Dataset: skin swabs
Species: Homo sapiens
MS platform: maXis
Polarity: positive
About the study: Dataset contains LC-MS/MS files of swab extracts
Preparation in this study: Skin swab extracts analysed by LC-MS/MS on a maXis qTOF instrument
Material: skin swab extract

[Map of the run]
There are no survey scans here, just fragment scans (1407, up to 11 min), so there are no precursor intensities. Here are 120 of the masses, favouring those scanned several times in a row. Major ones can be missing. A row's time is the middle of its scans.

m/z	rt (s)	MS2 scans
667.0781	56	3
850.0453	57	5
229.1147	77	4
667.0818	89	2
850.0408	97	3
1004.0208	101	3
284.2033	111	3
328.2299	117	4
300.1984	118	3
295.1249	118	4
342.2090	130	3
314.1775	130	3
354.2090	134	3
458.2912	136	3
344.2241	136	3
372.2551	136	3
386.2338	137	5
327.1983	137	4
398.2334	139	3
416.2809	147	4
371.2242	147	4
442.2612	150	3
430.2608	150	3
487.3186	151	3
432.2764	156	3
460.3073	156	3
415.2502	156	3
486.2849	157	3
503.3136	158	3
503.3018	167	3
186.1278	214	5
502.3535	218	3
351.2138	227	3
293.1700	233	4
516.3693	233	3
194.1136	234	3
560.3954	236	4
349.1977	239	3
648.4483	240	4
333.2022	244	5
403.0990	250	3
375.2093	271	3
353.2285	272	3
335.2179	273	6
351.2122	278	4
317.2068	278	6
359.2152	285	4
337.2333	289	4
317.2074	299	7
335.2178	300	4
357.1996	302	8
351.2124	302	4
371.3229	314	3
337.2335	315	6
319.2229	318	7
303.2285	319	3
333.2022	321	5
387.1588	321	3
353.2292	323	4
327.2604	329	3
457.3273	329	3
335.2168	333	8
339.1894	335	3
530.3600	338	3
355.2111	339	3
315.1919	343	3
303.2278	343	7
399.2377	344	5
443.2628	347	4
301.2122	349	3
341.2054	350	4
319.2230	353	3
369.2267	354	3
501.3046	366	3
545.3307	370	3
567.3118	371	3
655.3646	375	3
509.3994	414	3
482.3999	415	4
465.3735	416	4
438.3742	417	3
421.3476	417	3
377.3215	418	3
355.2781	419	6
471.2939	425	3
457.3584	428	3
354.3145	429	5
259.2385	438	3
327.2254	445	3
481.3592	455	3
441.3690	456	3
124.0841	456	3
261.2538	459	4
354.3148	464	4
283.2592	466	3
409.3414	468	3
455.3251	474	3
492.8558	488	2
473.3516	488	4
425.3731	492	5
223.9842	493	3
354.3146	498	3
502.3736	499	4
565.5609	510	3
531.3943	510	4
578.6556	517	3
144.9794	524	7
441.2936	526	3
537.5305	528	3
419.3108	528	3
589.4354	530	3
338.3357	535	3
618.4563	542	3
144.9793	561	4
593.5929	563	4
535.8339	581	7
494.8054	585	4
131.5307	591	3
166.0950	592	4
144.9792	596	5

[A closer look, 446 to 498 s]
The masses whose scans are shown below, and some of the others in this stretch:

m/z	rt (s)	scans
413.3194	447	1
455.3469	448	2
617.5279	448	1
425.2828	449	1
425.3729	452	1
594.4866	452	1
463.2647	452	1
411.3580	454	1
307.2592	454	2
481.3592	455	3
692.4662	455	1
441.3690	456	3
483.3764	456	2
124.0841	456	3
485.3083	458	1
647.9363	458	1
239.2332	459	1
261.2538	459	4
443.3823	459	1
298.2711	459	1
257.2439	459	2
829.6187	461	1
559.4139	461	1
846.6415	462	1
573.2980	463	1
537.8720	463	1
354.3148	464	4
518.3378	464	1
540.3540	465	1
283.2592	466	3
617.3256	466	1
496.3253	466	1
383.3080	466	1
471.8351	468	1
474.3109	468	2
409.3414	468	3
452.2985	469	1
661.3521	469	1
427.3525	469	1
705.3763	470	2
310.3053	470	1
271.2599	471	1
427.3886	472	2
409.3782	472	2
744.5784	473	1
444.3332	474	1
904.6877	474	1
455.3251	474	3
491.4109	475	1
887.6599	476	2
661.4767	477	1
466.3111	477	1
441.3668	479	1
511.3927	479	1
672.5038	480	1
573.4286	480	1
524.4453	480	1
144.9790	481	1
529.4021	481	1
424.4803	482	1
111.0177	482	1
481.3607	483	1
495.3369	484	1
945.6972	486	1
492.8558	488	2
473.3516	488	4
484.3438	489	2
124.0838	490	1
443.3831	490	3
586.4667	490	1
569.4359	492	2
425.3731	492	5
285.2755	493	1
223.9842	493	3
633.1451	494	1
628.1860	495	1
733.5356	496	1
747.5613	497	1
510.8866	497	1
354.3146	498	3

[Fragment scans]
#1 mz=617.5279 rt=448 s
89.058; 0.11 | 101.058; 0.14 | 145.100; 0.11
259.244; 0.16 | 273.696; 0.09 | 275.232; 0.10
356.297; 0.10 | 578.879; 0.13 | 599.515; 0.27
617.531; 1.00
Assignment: Neutral losses: H2O to 599.515. By mass alone: 89.058 C4H9O2+. Possible markers: 89.058 (polyethylene glycol unit).

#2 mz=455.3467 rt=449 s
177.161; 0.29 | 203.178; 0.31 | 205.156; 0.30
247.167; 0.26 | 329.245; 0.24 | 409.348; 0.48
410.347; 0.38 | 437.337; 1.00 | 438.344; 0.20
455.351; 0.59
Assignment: Ion formula C30H47O3+; adduct and structure open. A better scan would help confirm this.
Annotated peaks: 203.178 C15H23+ | 205.156 C14H21O+ | 247.167 C16H23O2+ | 329.245 C22H33O2+ | 409.348 C29H45O+ (CH2O2 lost) | 437.337 C30H45O2+ (H2O lost) | 455.351 precursor
Ranked candidates: Hederagenin, CC1(C)CCC2(C(=O)O)CCC3(C)C(=CCC4C5(C)CCC(O)C(C)(CO)C5CCC43C)C2C1 as [M+H-H2O]+ 0.09 | oleanonic acid, CC1(C)CCC2(C(=O)O)CCC3(C)C(=CCC4C5(C)CCC(=O)C(C)(C)C5CCC43C)C2C1 as [M+H]+ 0.06 | Abruslactone A, CC12CC(OC1=O)C1(C)CCC3(C)C(=CCC4C5(C)CCC(O)C(C)(C)C5CCC43C)C1C2 as [M+H]+ 0.05 | other 0.80

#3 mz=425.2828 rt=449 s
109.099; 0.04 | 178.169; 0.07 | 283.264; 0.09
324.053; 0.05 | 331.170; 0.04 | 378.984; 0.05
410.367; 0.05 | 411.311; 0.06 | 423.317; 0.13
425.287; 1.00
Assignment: Tentative composition C22H42NaO6+. This ion alone may not settle the call.

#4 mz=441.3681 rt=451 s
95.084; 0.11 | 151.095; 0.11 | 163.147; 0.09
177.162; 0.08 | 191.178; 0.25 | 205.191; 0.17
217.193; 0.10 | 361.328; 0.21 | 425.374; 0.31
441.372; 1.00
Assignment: Likely formula C30H48O2 ([M+H]+, ion C30H49O2+). A better scan would help confirm this.
Annotated peaks: 95.084 C7H11+ | 163.147 C12H19+ | 177.162 C13H21+ | 191.178 C14H23+ | 217.193 C16H25+ | 441.372 precursor

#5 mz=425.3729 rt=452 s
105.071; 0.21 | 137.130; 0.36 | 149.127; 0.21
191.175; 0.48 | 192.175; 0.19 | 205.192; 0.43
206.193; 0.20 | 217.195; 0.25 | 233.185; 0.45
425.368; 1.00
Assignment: Tentative formulas, best first: C25H49N2O3+, score 0.19.

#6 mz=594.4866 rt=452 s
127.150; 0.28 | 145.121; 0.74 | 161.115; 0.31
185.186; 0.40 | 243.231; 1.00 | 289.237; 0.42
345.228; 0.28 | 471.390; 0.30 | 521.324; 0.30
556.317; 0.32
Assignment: Tentative composition C32H68NO8+. A better scan would help confirm this. Much of the strong signal is not assigned to this ion.

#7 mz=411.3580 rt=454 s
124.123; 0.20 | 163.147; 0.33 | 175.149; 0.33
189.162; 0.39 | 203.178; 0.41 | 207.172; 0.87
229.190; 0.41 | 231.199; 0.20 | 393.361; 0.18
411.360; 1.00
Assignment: Tentative composition C29H47O+. A better scan would help confirm this.
Annotated peaks: 163.147 C12H19+ | 175.149 C13H19+ | 189.162 C14H21+ | 203.178 C15H23+ | 207.172 C14H23O+ | 411.360 precursor

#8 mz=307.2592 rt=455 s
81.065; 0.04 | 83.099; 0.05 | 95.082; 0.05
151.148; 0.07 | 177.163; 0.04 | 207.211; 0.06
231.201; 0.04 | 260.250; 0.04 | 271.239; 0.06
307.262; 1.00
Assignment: Ion formula C20H35O2+; adduct and structure open. A better scan would help confirm this.

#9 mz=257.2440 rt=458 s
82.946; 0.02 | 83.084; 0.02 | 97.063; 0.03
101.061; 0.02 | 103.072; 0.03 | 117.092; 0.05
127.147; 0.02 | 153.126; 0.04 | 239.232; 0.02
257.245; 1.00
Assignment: Ion formula C16H33O2+; adduct and structure open. A better scan would help confirm this.

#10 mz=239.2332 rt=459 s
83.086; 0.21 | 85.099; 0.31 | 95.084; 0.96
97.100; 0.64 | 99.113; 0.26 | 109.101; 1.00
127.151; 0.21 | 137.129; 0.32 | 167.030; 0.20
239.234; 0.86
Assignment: By mass alone: 97.100 C7H13+.

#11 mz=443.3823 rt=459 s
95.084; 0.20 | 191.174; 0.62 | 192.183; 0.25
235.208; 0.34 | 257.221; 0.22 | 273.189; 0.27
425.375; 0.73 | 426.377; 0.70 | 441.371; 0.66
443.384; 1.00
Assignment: Ion formula C30H51O2+; adduct and structure open. A better scan would help confirm this.

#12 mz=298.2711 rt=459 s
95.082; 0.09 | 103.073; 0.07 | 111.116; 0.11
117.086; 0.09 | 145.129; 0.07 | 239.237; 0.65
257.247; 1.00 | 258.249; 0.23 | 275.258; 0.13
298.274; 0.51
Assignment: Tentative composition C18H36NO2+. A better scan would help confirm this.
Annotated peaks: 111.116 C8H15+ | 239.237 C16H31O+ (C2H5NO lost) | 257.247 C16H33O2+ (C2H3N lost) | 298.274 precursor

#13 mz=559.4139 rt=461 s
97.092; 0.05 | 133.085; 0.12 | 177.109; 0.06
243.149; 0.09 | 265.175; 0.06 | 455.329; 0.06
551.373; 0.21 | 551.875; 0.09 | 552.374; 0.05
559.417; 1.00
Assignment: Ion formula C29H60NaO8+; adduct and structure open. This ion alone may not settle the call.

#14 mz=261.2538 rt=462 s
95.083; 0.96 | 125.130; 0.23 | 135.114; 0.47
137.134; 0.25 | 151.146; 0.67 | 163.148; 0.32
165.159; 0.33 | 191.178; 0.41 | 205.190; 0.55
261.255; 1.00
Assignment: Neutral losses: C4H8 to 205.190.

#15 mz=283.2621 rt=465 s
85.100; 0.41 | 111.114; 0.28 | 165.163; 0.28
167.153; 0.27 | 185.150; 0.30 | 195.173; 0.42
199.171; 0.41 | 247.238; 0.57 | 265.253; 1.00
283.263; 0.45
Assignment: Ion formula C18H35O2+; adduct and structure open.

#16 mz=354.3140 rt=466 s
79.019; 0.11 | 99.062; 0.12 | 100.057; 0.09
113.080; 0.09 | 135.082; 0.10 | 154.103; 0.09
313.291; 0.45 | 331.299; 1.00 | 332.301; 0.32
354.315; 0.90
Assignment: By mass alone: 113.080 C4H9N4+.

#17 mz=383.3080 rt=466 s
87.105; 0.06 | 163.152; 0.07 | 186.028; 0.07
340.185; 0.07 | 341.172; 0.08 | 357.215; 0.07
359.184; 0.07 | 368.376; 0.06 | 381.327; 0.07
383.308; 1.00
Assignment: Tentative composition C21H44NaO4+. This ion alone may not settle the call.

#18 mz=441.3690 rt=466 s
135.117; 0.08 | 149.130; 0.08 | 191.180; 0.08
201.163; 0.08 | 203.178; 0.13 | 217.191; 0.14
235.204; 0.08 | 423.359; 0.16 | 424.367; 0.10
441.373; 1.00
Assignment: Ion formula C30H49O2+; adduct and structure open.

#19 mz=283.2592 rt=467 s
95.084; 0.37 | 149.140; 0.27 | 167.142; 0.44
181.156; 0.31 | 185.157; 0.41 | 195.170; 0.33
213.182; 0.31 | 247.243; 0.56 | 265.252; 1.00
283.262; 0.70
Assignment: Not annotated.

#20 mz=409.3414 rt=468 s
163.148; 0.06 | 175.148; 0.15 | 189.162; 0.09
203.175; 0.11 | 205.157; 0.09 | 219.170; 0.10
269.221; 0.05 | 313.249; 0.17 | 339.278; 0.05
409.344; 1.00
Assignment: Tentative composition C29H45O+. A better scan would help confirm this.

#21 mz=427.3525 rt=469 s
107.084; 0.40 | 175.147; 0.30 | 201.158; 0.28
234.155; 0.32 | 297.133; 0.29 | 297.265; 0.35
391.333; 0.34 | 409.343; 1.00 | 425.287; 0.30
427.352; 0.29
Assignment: Formula C24H46N2O4 ([M+H]+), rings plus double bonds: 3. No structure assigned.
Annotated peaks: 107.084 C8H11+ | 175.147 C13H19+ | 201.158 C10H21N2O2+ | 391.333 C24H43N2O2+ (2 H2O lost) | 409.343 C24H45N2O3+ (H2O lost) | 427.352 precursor

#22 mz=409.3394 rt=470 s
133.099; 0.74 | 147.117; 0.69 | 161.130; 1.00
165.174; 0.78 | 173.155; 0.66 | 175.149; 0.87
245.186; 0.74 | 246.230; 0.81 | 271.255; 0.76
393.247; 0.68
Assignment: By mass alone: 173.155 C10H21O2+. Tentative formulas, best first: C24H45N2O3+, score 0.45.

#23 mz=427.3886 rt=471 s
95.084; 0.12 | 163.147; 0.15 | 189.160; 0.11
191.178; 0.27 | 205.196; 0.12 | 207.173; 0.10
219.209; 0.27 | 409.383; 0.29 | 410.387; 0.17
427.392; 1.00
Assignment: Likely formula C30H50O ([M+H]+, ion C30H51O+).
Annotated peaks: 95.084 C7H11+ | 163.147 C12H19+ | 191.178 C14H23+ | 205.196 C15H25+ | 207.173 C14H23O+ | 219.209 C16H27+ | 409.383 C30H49+ (H2O lost) | 427.392 precursor

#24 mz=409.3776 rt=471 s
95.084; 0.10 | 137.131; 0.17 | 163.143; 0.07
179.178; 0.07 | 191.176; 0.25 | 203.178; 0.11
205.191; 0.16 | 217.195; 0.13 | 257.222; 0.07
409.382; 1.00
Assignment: Tentative composition C30H49+. A better scan would help confirm this.

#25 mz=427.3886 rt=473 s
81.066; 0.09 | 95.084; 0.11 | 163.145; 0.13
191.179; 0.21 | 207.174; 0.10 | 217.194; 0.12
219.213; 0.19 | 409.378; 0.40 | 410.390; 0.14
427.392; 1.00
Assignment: Likely formula C30H50O ([M+H]+, ion C30H51O+). A better scan would help confirm this.
Annotated peaks: 95.084 C7H11+ | 191.179 C14H23+ | 207.174 C14H23O+ | 217.194 C16H25+ | 219.213 C16H27+ | 409.378 C30H49+ (H2O lost) | 427.392 precursor

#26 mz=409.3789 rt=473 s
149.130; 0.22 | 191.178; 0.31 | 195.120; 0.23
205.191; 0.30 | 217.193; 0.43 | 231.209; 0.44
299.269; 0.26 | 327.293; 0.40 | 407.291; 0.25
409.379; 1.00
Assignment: Tentative composition C30H49+. A better scan would help confirm this. Much of the strong signal is not assigned to this ion.

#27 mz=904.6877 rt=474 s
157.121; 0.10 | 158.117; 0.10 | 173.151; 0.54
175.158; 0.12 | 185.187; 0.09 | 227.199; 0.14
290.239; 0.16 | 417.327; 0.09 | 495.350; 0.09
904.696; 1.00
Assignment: Tentative composition C46H98NO15+. This ion alone may not settle the call.

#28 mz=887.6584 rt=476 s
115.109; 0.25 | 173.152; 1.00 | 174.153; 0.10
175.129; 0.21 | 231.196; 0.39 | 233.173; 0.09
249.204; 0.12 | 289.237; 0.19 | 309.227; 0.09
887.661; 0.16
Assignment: Tentative composition C46H95O15+. Likely class: Organooxygen compounds.
Annotated peaks: 173.152 C10H21O2+ | 231.196 C13H27O3+ | 233.173 C12H25O4+ | 249.204 C13H29O4+ | 289.237 C16H33O4+ | 309.227 C15H33O6+ | 887.661 precursor
Ranked candidates for C46H94O15 [M+H]+: CCCCOCC(C)OCC(C)OCC(C)OCC(C)OCC(C)OCC(C)OCC(C)OCC(C)OCC(C)OCC(C)OCC(C)OCC(C)OCC(C)OCC(C)O 0.37 | CCCCOC(C)COC(C)COC(C)COC(C)COC(C)COC(C)COC(C)COC(C)COC(C)COC(C)COC(C)COC(C)COC(C)COC(C)CO 0.14 | other 0.49

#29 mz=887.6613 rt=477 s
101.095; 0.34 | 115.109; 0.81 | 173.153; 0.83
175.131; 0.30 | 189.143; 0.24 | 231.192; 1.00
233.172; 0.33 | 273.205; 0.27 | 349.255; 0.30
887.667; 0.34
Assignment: Tentative composition C46H95O15+. Likely class: Organooxygen compounds. A better scan would help confirm this.
Annotated peaks: 101.095 C6H13O+ | 173.153 C10H21O2+ | 175.131 C9H19O3+ | 231.192 C13H27O3+ | 233.172 C12H25O4+ | 273.205 C15H29O4+ | 887.667 precursor
Ranked candidates for C46H94O15 [M+H]+: CCCCOCC(C)OCC(C)OCC(C)OCC(C)OCC(C)OCC(C)OCC(C)OCC(C)OCC(C)OCC(C)OCC(C)OCC(C)OCC(C)OCC(C)O 0.20 | CCCCOC(C)COC(C)COC(C)COC(C)COC(C)COC(C)COC(C)COC(C)COC(C)COC(C)COC(C)COC(C)COC(C)COC(C)CO 0.17 | other 0.63

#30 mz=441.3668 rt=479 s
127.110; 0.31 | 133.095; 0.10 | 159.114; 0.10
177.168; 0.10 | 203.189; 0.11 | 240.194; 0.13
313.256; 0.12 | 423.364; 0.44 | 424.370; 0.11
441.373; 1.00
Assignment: Tentative composition C30H49O2+. A better scan would help confirm this.

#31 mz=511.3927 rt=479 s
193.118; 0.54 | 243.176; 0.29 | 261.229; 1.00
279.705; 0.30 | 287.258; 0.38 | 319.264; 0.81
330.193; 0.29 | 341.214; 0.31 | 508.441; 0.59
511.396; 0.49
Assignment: Unknown.

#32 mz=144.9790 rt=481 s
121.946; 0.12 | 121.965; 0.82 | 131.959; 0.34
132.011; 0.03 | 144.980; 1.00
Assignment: Reads as inorganic or metal-containing ion. A better scan would help confirm this.

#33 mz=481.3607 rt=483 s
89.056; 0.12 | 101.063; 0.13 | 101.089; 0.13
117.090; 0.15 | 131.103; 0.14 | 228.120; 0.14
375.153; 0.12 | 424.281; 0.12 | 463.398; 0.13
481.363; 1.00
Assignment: Tentative composition C30H50NaO3+. This ion alone may not settle the call. Much of the strong signal is not assigned to this ion.

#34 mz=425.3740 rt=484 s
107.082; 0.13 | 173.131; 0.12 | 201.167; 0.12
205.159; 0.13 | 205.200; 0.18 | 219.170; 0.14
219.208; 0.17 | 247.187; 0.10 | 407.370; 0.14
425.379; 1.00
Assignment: Ion formula C30H49O+; adduct and structure open. A better scan would help confirm this.

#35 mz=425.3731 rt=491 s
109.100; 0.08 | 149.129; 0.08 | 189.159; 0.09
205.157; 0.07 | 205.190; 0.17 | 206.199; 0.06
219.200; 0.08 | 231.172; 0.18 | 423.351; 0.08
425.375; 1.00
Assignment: Ion formula C30H49O+; adduct and structure open. A better scan would help confirm this.

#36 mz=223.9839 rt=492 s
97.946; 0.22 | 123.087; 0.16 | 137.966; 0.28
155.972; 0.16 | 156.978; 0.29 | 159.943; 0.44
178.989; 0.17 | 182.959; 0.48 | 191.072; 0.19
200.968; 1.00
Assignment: Reads as inorganic or metal-containing ion. A better scan would help confirm this.

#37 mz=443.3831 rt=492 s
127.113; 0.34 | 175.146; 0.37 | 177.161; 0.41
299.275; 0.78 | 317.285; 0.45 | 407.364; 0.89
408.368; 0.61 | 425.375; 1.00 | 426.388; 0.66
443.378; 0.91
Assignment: Neutral losses: H2O to 425.375, 2 H2O to 407.364. Tentative formulas, best first: C25H51N2O4+, score 0.58; C30H51O2+, score 0.39. Top candidate: [M+H]+ of C25H50N2O4. If C25H51N2O4+: assigned ions: 425.375 C25H49N2O3+, 407.364 C25H47N2O2+, 317.285 C22H37O+, 299.275 C22H35+, 177.161 C8H21N2O2+, 175.146 C8H19N2O2+, 127.113 C8H15O+.

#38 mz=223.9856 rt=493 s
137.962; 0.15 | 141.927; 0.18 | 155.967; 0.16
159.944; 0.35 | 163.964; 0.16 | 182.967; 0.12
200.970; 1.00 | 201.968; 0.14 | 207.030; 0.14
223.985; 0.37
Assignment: Reads as inorganic or metal-containing ion. A better scan would help confirm this.

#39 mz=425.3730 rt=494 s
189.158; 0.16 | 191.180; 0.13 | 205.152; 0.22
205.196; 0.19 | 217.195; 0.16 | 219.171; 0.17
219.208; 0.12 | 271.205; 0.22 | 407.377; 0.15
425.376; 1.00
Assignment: Ion formula C30H49O+; adduct and structure open. A better scan would help confirm this.

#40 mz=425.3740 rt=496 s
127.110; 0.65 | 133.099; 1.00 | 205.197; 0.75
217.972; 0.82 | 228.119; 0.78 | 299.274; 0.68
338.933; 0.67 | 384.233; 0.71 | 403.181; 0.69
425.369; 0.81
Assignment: Tentative composition C30H49O+. A better scan would help confirm this. Much of the strong signal is not assigned to this ion.

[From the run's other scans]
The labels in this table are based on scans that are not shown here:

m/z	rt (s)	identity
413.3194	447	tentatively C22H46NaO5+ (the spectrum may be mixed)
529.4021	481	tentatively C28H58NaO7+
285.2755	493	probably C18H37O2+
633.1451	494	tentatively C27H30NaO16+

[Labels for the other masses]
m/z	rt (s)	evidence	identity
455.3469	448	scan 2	probably C30H47O3+
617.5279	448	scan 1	no label
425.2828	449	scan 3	tentatively C22H42NaO6+
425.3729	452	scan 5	no label
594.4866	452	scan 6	tentatively C32H68NO8+ (the spectrum may be mixed)
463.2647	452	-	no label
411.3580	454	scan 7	tentatively C29H47O+
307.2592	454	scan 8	probably C20H35O2+
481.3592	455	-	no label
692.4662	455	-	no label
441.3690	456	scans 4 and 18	probably C30H48O2 [M+H]+
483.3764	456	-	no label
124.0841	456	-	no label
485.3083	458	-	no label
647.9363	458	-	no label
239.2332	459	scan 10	no label
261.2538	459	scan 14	no label
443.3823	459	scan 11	probably C30H51O2+
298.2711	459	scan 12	tentatively C18H36NO2+
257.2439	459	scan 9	probably C16H33O2+
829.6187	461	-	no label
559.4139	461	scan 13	probably C29H60NaO8+
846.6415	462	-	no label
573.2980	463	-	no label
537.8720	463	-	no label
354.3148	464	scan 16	no label
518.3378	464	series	likely a PEG-type polymer or detergent, one of a series with steps of C2H4O
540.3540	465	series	likely a PEG-type polymer or detergent, one of a series with steps of C2H4O
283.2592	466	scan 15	probably C18H35O2+
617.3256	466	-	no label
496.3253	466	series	likely a PEG-type polymer or detergent, one of a series with steps of C2H4O
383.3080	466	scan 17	tentatively C21H44NaO4+
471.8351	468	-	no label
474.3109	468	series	likely a PEG-type polymer or detergent, one of a series with steps of C2H4O
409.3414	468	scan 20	tentatively C29H45O+
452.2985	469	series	likely a PEG-type polymer or detergent, one of a series with steps of C2H4O
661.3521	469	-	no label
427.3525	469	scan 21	probably C24H46N2O4 [M+H]+
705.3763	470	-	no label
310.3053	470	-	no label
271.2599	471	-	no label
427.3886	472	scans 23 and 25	probably C30H50O [M+H]+
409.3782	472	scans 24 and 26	tentatively C30H49+
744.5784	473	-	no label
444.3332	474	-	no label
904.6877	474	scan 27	tentatively C46H98NO15+
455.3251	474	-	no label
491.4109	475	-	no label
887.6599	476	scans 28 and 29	tentatively C46H95O15+
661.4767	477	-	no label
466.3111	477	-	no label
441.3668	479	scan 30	tentatively C30H49O2+
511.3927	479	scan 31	no label
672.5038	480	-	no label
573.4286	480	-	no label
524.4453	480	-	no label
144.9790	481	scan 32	probably an inorganic or metal-containing ion
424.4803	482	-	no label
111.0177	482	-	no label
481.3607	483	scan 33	tentatively C30H50NaO3+ (the spectrum may be mixed)
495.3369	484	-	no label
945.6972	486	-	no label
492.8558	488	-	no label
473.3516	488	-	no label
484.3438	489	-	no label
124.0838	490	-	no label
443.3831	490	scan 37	no label
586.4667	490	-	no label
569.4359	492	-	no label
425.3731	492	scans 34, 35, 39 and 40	probably C30H49O+
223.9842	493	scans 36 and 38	probably an inorganic or metal-containing ion
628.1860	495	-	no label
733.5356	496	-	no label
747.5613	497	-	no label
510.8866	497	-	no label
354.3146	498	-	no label